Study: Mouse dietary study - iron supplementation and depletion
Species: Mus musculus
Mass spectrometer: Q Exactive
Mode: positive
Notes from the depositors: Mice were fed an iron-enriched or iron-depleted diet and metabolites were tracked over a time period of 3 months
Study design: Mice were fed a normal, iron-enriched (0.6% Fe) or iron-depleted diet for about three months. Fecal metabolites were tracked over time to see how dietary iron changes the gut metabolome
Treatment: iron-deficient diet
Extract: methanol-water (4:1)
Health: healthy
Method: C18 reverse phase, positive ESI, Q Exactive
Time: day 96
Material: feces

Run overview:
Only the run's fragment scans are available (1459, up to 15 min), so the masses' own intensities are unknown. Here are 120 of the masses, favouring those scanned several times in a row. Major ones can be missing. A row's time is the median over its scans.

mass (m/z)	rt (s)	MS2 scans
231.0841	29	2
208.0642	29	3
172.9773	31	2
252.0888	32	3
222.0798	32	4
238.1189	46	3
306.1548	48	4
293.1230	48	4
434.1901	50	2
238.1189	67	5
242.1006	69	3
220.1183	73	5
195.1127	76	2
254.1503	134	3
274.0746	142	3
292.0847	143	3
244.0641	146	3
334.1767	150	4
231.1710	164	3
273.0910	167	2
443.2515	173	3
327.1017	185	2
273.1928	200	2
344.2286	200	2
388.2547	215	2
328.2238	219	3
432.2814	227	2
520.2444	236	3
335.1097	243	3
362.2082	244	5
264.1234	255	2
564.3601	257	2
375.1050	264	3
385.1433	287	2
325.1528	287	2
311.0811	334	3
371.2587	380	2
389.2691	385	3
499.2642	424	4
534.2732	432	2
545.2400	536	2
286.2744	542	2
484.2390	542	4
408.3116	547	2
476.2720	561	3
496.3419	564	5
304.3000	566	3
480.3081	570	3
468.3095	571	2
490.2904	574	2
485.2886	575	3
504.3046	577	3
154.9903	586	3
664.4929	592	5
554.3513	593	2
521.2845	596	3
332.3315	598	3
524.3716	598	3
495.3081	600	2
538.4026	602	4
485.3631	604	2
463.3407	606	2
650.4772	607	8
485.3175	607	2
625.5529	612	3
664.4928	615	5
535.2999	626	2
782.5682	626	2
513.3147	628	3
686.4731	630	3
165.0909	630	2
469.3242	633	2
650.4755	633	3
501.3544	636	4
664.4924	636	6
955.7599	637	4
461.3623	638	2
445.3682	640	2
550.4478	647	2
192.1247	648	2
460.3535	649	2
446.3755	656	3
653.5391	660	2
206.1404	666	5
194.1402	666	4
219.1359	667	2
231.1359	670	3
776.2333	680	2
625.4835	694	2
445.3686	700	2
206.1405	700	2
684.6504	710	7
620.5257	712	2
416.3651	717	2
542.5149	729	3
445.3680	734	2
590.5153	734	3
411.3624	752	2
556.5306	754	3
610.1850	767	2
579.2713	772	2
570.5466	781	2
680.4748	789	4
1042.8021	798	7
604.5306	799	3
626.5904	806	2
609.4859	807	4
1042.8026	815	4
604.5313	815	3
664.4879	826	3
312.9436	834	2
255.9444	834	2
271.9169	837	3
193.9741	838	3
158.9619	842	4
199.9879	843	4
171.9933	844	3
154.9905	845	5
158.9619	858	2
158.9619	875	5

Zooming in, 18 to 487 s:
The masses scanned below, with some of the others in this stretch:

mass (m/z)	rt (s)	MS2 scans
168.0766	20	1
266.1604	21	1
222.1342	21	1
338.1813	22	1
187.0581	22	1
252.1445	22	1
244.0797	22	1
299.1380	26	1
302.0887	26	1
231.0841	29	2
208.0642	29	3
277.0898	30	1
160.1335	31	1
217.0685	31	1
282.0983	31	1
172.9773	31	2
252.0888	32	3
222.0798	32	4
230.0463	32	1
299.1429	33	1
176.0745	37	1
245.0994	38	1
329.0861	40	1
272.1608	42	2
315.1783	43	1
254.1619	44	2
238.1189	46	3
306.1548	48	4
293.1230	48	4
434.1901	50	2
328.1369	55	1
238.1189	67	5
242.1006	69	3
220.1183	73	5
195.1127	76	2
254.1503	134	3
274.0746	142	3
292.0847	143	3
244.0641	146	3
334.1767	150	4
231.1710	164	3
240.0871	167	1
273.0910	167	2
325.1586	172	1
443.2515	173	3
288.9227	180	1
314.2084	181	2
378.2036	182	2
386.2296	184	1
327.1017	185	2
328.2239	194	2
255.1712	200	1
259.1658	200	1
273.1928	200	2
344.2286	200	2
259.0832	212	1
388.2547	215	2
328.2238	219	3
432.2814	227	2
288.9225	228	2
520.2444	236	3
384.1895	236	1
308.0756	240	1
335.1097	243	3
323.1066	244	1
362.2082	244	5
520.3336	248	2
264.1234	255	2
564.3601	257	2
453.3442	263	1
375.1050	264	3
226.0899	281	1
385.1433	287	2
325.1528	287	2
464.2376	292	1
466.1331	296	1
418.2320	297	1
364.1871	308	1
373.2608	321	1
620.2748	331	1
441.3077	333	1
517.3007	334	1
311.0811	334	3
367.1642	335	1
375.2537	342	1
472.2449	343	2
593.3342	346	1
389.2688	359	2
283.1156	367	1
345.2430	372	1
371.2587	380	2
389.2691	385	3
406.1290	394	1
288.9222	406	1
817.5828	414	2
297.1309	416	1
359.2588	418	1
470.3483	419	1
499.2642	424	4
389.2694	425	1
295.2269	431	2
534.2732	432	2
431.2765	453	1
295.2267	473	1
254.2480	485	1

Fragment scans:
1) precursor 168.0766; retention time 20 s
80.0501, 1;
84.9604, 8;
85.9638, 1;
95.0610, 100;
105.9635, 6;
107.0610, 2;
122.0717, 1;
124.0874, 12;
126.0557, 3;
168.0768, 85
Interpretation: Likely Spinacine, O=C(O)C1Cc2[nH]cnc2CN1 (C7H9N3O2, [M+H]+). Estimated probability 0.85. Likely class: Carboxylic acids and derivatives.
Candidates for C7H9N3O2 [M+H]+, with the chance of each: Spinacine, O=C(O)C1Cc2[nH]cnc2CN1, p=85%; none of these, p=15%

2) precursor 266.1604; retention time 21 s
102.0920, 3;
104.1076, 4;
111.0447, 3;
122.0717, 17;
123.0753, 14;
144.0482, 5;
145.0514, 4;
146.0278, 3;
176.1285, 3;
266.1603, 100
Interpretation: Losses from the precursor: C6H10O5 to 104.1076. Low-mass fragments fit 122.0717 C6H8N3+, 104.1076 C5H14NO+, 102.0920 C5H12NO+. Often a marker: 104.1076 (choline); isomers are possible.

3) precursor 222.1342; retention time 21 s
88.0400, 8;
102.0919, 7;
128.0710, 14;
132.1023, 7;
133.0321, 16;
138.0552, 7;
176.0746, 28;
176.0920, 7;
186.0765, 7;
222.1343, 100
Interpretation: Losses from the precursor: C2H6O to 176.0920. Low-mass fragments fit 132.1023 C6H14NO2+, 102.0919 C5H12NO+, 88.0400 C3H6NO2+.

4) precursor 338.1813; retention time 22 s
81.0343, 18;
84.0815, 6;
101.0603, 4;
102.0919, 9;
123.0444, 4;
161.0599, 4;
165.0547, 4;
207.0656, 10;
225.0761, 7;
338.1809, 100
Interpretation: Low-mass fragments fit 123.0444 C7H7O2+, 102.0919 C5H12NO+, 101.0603 C5H9O2+, 84.0815 C5H10N+, 81.0343 C5H5O+. Often a marker: 84.0815 (lysine or pipecolate immonium); isomers are possible.

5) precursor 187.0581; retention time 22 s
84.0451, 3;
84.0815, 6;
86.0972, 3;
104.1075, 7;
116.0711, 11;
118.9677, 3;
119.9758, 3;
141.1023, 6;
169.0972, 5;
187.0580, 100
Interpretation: Low-mass fragments fit 84.0451 C4H6NO+. Often a marker: 84.0451 (glutamate or glutamine fragment); isomers are possible.

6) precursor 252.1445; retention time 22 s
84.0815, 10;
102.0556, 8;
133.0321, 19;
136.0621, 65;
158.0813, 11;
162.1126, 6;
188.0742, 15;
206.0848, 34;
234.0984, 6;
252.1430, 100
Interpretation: Low-mass fragments fit 136.0621 C5H6N5+, 102.0556 C4H8NO2+, 84.0815 C5H10N+. Often a marker: 136.0621 (protonated adenine), 84.0815 (lysine or pipecolate immonium); isomers are possible.

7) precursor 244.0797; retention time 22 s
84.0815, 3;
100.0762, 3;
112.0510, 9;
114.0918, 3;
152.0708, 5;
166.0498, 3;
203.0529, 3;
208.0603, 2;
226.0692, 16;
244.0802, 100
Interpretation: Ion C8H15NNaO6+, likely [M+Na]+ of C8H15NO6; structure open. Estimated probability 0.97. Likely class: Organooxygen compounds.
Candidates for C8H15NO6 [M+Na]+, with the chance of each: N-Acetyl-D-Mannosamine, CC(=O)NC(C=O)C(O)C(O)C(O)CO, p=29%; N-acetylglucosamine, CC(=O)NC1C(O)OC(CO)C(O)C1O, p=8%; none of these, p=63%

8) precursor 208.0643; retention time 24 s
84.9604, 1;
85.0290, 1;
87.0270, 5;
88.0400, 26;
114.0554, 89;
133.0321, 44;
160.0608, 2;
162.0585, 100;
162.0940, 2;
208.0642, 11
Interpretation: Likely 2-(carboxymethylamino)-4-methylsulfanylbutanoic acid, CSCCC(NCC(=O)O)C(=O)O (C7H13NO4S, [M+H]+). Estimated probability 0.74.
Candidates for C7H13NO4S [M+H]+, with the chance of each: 2-(carboxymethylamino)-4-methylsulfanylbutanoic acid, CSCCC(NCC(=O)O)C(=O)O, p=74%; none of these, p=26%

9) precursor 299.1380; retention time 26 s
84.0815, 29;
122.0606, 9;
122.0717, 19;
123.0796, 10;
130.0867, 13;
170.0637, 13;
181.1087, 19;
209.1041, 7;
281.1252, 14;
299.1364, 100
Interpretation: Tentative composition C12H19N4O5+. Estimated probability 0.63.

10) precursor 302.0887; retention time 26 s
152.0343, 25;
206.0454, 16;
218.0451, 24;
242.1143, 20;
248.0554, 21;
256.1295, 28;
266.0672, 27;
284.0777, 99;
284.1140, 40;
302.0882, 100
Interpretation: Tentative composition C12H16NO8+. Estimated probability 0.53.

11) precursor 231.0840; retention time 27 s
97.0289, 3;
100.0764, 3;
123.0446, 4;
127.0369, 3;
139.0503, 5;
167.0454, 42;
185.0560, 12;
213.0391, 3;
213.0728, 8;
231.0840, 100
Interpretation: Tentative composition C8H16NaO6+. The call may need more than this one scan.

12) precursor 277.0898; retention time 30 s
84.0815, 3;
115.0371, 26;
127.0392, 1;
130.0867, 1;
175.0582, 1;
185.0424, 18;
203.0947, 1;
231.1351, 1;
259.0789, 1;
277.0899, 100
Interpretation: Losses from the precursor: C6H10O5 to 115.0371. Low-mass fragments fit 84.0815 C5H10N+.

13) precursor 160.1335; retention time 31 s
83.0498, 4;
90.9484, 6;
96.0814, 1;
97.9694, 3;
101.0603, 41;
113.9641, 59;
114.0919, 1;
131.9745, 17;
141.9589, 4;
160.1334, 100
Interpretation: Tentative composition C8H18NO2+.

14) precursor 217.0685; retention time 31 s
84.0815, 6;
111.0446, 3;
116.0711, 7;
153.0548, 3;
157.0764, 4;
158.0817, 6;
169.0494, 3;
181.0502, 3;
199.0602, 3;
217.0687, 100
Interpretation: Low-mass fragments fit 157.0764 C10H9N2+.

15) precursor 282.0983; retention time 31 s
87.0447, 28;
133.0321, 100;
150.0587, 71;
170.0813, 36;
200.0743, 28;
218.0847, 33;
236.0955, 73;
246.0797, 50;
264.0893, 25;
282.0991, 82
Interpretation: Losses from the precursor: H2O to 264.0893. Low-mass fragments fit 87.0447 C4H7O2+.

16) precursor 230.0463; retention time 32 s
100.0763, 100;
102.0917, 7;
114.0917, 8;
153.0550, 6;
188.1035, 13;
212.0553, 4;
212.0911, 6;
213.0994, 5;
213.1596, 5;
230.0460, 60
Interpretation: Elutes with scan 8, and the two masses fit one molecule, C7H13NO4S, as [M+H]+ there and [M+Na]+ here. Tentatively 2-(carboxymethylamino)-4-methylsulfanylbutanoic acid, CSCCC(NCC(=O)O)C(=O)O (C7H13NO4S, [M+Na]+). Another ion of the same compound would help confirm this. Estimated probability 0.69.

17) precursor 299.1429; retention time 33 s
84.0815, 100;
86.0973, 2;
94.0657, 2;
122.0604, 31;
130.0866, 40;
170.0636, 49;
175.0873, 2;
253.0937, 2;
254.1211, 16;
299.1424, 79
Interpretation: Ranked ion formulas (unconfirmed): C14H23N2O3S+ 0.84. If right, neutral C14H22N2O3S, [M+H]+. Losses from the precursor: CH3NO to 254.1211. Low-mass fragments fit 130.0866 C6H12NO2+, 122.0604 C7H8NO+, 84.0815 C5H10N+. Often a marker: 84.0815 (lysine or pipecolate immonium); isomers are possible.

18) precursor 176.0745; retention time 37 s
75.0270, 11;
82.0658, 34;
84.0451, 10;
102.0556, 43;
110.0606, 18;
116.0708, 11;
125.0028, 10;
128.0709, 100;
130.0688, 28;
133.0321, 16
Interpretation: Ion C7H14NO2S+, likely [M+H]+ of C7H13NO2S; structure open. Estimated probability 0.82.
Candidates, with the chance of each: 2-(ethenylamino)-4-methylsulfanylbutanoic acid, C=CNC(CCSC)C(=O)O as [M+H]+, p=27%; 2-(1-hydroxyethylamino)-4-methylsulfanylbutanoic acid, CSCCC(NC(C)O)C(=O)O as [M+H-H2O]+, p=11%; none of these, p=62%

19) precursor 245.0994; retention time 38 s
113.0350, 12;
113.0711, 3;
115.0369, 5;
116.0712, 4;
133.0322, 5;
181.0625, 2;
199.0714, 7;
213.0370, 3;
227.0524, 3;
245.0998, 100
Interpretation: Low-mass fragments fit 113.0711 C5H9N2O+, 113.0350 C4H5N2O2+.

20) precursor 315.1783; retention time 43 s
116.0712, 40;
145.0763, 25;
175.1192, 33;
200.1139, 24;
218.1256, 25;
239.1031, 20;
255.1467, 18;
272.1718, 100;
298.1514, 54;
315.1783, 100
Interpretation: Ion C12H23N6O4+, likely [M+H]+ of C12H22N6O4; structure open. Estimated probability 0.98.

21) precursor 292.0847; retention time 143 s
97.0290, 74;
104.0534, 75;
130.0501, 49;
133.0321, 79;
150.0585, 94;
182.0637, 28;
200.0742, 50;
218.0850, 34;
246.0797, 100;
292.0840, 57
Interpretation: Ranked ion formulas (unconfirmed): C11H18NO6S+ 0.89. If right, neutral C11H17NO6S, [M+H]+. Losses from the precursor: CH2O2 to 246.0797, C2H2O3 to 218.0850. Low-mass fragments fit 130.0501 C5H8NO3+, 97.0290 C5H5O2+.

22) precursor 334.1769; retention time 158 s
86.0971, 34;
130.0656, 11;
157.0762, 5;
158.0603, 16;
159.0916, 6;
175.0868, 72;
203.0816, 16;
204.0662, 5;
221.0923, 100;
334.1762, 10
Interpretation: Ion C17H24N3O4+, likely [M+H]+ of C17H23N3O4; structure open. Estimated probability 0.96.
Candidates for C17H23N3O4 [M+H]+, with the chance of each: CC(C)CC(N)C(=O)NC(CC1C(=O)Nc2ccccc21)C(=O)O (in silico), p=11%; none of these, p=89%

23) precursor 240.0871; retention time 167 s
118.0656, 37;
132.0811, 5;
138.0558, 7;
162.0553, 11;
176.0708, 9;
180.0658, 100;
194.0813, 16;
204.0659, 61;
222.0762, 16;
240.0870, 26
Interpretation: Ion C11H14NO5+, likely [M+H]+ of C11H13NO5; structure open. Estimated probability 0.96.

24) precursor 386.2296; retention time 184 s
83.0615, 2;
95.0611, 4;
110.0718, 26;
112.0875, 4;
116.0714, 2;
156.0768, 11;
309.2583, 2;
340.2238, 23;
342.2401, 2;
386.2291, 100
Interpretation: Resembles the [M+H]+ spectrum of a known compound (CCCCCC(C)NC(Cc1cnc[nH]1)C(=O)O, m/z 254.1863); the precursor differs by +C5H8O4. That gives C18H31N3O6 ([M+H]+).

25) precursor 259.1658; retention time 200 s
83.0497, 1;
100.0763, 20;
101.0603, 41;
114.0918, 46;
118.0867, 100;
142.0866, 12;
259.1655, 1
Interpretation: Ion C12H23N2O4+, likely [M+H]+ of C12H22N2O4; structure open. Estimated probability 0.89. Likely class: Carboxylic acids and derivatives.

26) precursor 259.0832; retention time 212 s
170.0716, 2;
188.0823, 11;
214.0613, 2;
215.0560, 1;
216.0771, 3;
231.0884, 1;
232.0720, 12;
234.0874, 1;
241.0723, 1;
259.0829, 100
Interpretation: Ion C12H11N4O3+, likely [M+H]+ of C12H10N4O3; structure open. Estimated probability 0.97.
Candidates for C12H10N4O3 [M+H]+, with the chance of each: 8-methoxy-7-methyl-1H-benzo[g]pteridine-2,4-dione, COc1cc2nc3[nH]c(=O)[nH]c(=O)c3nc2cc1C, p=10%; 11-hydroxylumichrome, Cc1cc2nc3[nH]c(=O)[nH]c(=O)c3nc2cc1CO, p=7%; none of these, p=83%

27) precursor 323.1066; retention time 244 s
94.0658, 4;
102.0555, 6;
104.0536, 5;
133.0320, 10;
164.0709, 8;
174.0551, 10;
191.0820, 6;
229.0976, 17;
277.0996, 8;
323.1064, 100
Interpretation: Tentative composition C15H19N2O4S+. Estimated probability 0.69.

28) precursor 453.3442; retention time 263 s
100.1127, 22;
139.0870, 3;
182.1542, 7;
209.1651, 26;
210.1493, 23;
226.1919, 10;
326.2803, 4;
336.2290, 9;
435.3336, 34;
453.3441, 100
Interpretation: The ion is C24H45N4O4+. Estimated probability 1.00.

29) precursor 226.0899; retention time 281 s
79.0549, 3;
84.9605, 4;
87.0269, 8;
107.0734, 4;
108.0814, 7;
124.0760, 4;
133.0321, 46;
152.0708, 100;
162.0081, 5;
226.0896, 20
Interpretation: Level 4: C11H15NO2S | [M+H]+.

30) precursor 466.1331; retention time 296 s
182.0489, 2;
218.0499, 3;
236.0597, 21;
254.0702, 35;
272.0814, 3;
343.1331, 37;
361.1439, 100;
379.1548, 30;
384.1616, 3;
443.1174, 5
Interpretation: Ranked ion formulas (unconfirmed): C25H24NO6S+ 0.13.

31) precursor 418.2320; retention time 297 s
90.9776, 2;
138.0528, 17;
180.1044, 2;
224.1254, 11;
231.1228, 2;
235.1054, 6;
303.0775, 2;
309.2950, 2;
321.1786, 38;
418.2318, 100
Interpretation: Ion C20H33N3NaO5+, likely [M+Na]+ of C20H33N3O5; structure open. Estimated probability 0.94. Likely class: Polypeptides.
Candidates for C20H33N3O5 [M+Na]+, with the chance of each: CCCC(=O)NC(C(=O)N1CCCC1C(=O)N1CCCC1C(=O)O)C(C)CC (in silico), p=14%; CCC(C)C(=O)NC(C(=O)N1CCCC1C(=O)N1CCCC1C(=O)O)C(C)C (in silico), p=4%; CCC(C)C(NC(=O)C(C)C)C(=O)N1CCCC1C(=O)N1CCCC1C(=O)O (in silico), p=3%; none of these, p=79%

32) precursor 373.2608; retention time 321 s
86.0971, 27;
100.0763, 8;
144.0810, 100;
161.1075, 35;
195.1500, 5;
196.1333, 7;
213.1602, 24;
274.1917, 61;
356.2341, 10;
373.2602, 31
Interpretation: Ion C21H33N4O2+, likely [M+H]+ of C21H32N4O2; structure open. Estimated probability 0.95.

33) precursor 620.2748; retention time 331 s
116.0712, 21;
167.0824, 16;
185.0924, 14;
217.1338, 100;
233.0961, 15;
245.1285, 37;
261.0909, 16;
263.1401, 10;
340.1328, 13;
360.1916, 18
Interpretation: Ion C29H42N5O8S+, likely [M+H]+ of C29H41N5O8S; structure open. Estimated probability 0.98.
Candidates for C29H41N5O8S [M+H]+, with the chance of each: CSCCC(NC(=O)C(N)CCC(=O)O)C(=O)N1CCCC1C(=O)NC(Cc1ccccc1)C(=O)N1CCCC1C(=O)O (in silico), p=23%; none of these, p=77%

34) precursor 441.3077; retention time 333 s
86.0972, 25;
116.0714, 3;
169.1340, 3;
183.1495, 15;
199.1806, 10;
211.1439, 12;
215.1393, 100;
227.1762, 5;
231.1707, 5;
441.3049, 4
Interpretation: Ion C22H41N4O5+, likely [M+H]+ of C22H40N4O5; structure open. Estimated probability 0.98.
Candidates for C22H40N4O5 [M+H]+, with the chance of each: CC(C)CC(N)C(=O)NC(CC(C)C)C(=O)N1CCCC1C(=O)NC(C(=O)O)C(C)C (in silico), p=5%; CCC(C)C(NC(=O)C(N)CC(C)C)C(=O)N1CCCC1C(=O)NC(C(=O)O)C(C)C (in silico), p=3%; CCC(C)C(N)C(=O)NC(CC(C)C)C(=O)N1CCCC1C(=O)NC(C(=O)O)C(C)C (in silico), p=3%; none of these, p=89%

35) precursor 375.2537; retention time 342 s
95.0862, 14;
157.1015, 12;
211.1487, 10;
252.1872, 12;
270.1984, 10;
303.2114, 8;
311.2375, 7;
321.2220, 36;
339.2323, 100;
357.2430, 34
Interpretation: Level 3: related to the [M+H-2H2O]+ ion of 3alpha,6beta,7beta,12alpha-Tetrahydroxy-5beta-cholan-24-oic Acid, CC(CCC(=O)O)C1CCC2C3C(O)C(O)C4CC(O)CCC4(C)C3CC(O)C12C, with -CH2 (-14.0157 Da). That gives C23H35O4+. The scaffold is a hypothesis.

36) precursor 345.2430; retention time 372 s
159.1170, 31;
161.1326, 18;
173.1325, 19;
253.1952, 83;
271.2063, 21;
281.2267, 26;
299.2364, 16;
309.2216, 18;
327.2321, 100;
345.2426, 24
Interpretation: Level 3: related to the [M+H]+ ion of androstanedione, CC12CCC3C(CCC4CC(=O)CCC43C)C1CCC2=O, with +C3H4O (+56.0262 Da). Formula C22H32O3, [M+H]+. The link is tentative.

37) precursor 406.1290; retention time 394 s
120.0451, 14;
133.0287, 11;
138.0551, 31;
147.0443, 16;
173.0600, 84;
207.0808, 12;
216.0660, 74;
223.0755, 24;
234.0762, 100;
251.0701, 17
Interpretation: Ion C23H20NO6+, likely [M+H]+ of C23H19NO6; structure open. Estimated probability 0.87. Likely class: Benzene and substituted derivatives.

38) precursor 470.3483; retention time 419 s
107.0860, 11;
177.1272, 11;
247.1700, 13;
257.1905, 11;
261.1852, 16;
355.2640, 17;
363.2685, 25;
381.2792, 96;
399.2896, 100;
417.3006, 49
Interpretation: Ion C26H48NO6+, likely [M+NH4]+ of C26H44O6; structure open. Estimated probability 0.97.
Candidates for C26H44O6 [M+NH4]+, with the chance of each: CCC1C(O)C2C(CC(O)C3(C)C2CC(O)C3C(C)CCC(=O)O)C2(C)CCC(O)CC12, p=10%; CCC1C(O)C2C(CC(O)C3(C)C(CCC(CO)C(=O)O)CCC23)C2(C)CCC(O)CC12, p=3%; CCC1C(O)C2C(CC(O)C3(C)C(C(C)CC(O)C(=O)O)CCC23)C2(C)CCC(O)CC12, p=3%; CC(O)C1C(O)C2C(CC(O)C3(C)C(C(C)CCC(=O)O)CCC23)C2(C)CCC(O)CC12 (in silico), p=3%; none of these, p=81%

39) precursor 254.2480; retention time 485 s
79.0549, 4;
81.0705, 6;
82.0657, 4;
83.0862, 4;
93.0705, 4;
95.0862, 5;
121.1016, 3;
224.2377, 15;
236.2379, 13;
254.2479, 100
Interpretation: The ion is C16H32NO+. Estimated probability 0.99.

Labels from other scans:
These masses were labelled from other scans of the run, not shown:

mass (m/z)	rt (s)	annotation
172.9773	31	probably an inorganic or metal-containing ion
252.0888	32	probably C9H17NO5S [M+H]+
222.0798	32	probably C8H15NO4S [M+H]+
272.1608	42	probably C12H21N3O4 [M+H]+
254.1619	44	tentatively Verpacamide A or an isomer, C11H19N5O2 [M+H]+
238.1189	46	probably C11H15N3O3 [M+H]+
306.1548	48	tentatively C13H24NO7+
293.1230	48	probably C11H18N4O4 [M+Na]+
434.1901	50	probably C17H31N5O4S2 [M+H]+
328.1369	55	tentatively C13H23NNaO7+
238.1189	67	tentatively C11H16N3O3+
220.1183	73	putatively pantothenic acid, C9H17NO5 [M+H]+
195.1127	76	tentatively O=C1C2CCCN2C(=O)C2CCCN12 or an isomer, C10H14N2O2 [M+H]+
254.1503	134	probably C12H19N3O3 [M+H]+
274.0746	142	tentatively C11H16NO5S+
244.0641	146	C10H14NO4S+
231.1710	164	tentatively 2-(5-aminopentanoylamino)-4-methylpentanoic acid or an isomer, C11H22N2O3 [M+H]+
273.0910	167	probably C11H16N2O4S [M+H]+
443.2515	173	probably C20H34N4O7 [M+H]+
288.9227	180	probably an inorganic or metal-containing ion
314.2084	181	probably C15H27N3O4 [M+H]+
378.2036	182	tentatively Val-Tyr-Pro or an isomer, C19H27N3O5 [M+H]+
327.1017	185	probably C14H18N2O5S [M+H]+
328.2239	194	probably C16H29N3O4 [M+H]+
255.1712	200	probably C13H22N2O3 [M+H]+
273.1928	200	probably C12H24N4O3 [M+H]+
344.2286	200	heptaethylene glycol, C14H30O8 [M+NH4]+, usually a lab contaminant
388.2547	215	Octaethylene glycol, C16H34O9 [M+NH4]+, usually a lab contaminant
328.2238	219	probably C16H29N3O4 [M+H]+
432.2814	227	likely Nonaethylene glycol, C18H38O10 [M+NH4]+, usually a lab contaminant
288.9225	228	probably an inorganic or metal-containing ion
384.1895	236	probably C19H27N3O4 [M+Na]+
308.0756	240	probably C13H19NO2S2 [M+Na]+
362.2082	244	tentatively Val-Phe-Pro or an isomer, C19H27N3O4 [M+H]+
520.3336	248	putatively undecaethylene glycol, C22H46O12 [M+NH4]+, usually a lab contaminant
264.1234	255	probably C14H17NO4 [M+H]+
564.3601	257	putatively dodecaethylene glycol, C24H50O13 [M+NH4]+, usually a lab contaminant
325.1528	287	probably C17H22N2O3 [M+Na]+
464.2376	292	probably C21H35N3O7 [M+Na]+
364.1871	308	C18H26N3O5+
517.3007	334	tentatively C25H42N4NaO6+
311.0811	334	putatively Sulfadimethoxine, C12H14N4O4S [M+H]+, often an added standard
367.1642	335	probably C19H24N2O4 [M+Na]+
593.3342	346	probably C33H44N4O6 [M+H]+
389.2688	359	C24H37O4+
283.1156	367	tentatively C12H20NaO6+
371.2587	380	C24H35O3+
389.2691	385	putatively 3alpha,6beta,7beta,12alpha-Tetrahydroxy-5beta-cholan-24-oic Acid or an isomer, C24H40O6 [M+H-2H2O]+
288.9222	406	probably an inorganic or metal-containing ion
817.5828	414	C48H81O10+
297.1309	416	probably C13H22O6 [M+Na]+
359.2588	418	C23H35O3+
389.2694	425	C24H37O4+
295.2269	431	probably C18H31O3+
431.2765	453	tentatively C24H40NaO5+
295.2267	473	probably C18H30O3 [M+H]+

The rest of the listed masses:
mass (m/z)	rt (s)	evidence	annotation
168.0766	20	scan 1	likely Spinacine, C7H9N3O2 [M+H]+
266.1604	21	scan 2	not assigned
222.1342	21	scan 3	not assigned
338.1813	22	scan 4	not assigned
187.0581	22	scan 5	not assigned
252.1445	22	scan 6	not assigned
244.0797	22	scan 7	probably C8H15NO6 [M+Na]+
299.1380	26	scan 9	tentatively C12H19N4O5+
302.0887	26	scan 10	tentatively C12H16NO8+
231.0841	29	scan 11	tentatively C8H16NaO6+
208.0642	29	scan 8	likely 2-(carboxymethylamino)-4-methylsulfanylbutanoic acid, C7H13NO4S [M+H]+
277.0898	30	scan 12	not assigned
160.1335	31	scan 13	tentatively C8H18NO2+
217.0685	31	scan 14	not assigned
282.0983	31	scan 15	not assigned
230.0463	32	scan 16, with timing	probably [M+Na]+ of the molecule that gives 208.0642 (C7H13NO4S)
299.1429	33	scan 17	not assigned
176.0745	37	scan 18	probably C7H13NO2S [M+H]+
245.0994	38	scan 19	not assigned
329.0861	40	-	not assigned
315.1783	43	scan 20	probably C12H22N6O4 [M+H]+
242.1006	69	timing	probably [M+Na]+ of the molecule that gives 220.1183 (putatively pantothenic acid)
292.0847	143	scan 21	not assigned
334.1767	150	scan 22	probably C17H23N3O4 [M+H]+
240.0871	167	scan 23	probably C11H13NO5 [M+H]+
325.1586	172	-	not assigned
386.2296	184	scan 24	probably C18H31N3O6 [M+H]+
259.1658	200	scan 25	probably C12H22N2O4 [M+H]+
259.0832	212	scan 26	probably C12H10N4O3 [M+H]+
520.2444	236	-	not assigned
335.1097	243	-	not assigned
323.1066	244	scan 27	tentatively C15H19N2O4S+
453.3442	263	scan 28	C24H45N4O4+
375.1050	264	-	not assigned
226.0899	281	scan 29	probably C11H15NO2S [M+H]+
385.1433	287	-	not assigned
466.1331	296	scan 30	not assigned
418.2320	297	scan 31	probably C20H33N3O5 [M+Na]+
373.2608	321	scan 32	probably C21H32N4O2 [M+H]+
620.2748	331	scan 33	probably C29H41N5O8S [M+H]+
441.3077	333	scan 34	probably C22H40N4O5 [M+H]+
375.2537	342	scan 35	C23H35O4+
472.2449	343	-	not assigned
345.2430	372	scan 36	probably C22H32O3 [M+H]+
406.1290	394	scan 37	probably C23H19NO6 [M+H]+
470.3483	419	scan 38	probably C26H44O6 [M+NH4]+
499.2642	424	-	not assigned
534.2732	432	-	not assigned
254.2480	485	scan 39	C16H32NO+

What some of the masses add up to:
- At 29 s, 2 masses probably come from one molecule, likely 2-(carboxymethylamino)-4-methylsulfanylbutanoic acid (C7H13NO4S): 208.0642 [M+H]+ and 230.0463 [M+Na]+.
- At 73 s, 2 masses probably come from one molecule, putatively pantothenic acid (C9H17NO5): 220.1183 [M+H]+ and 242.1006 [M+Na]+.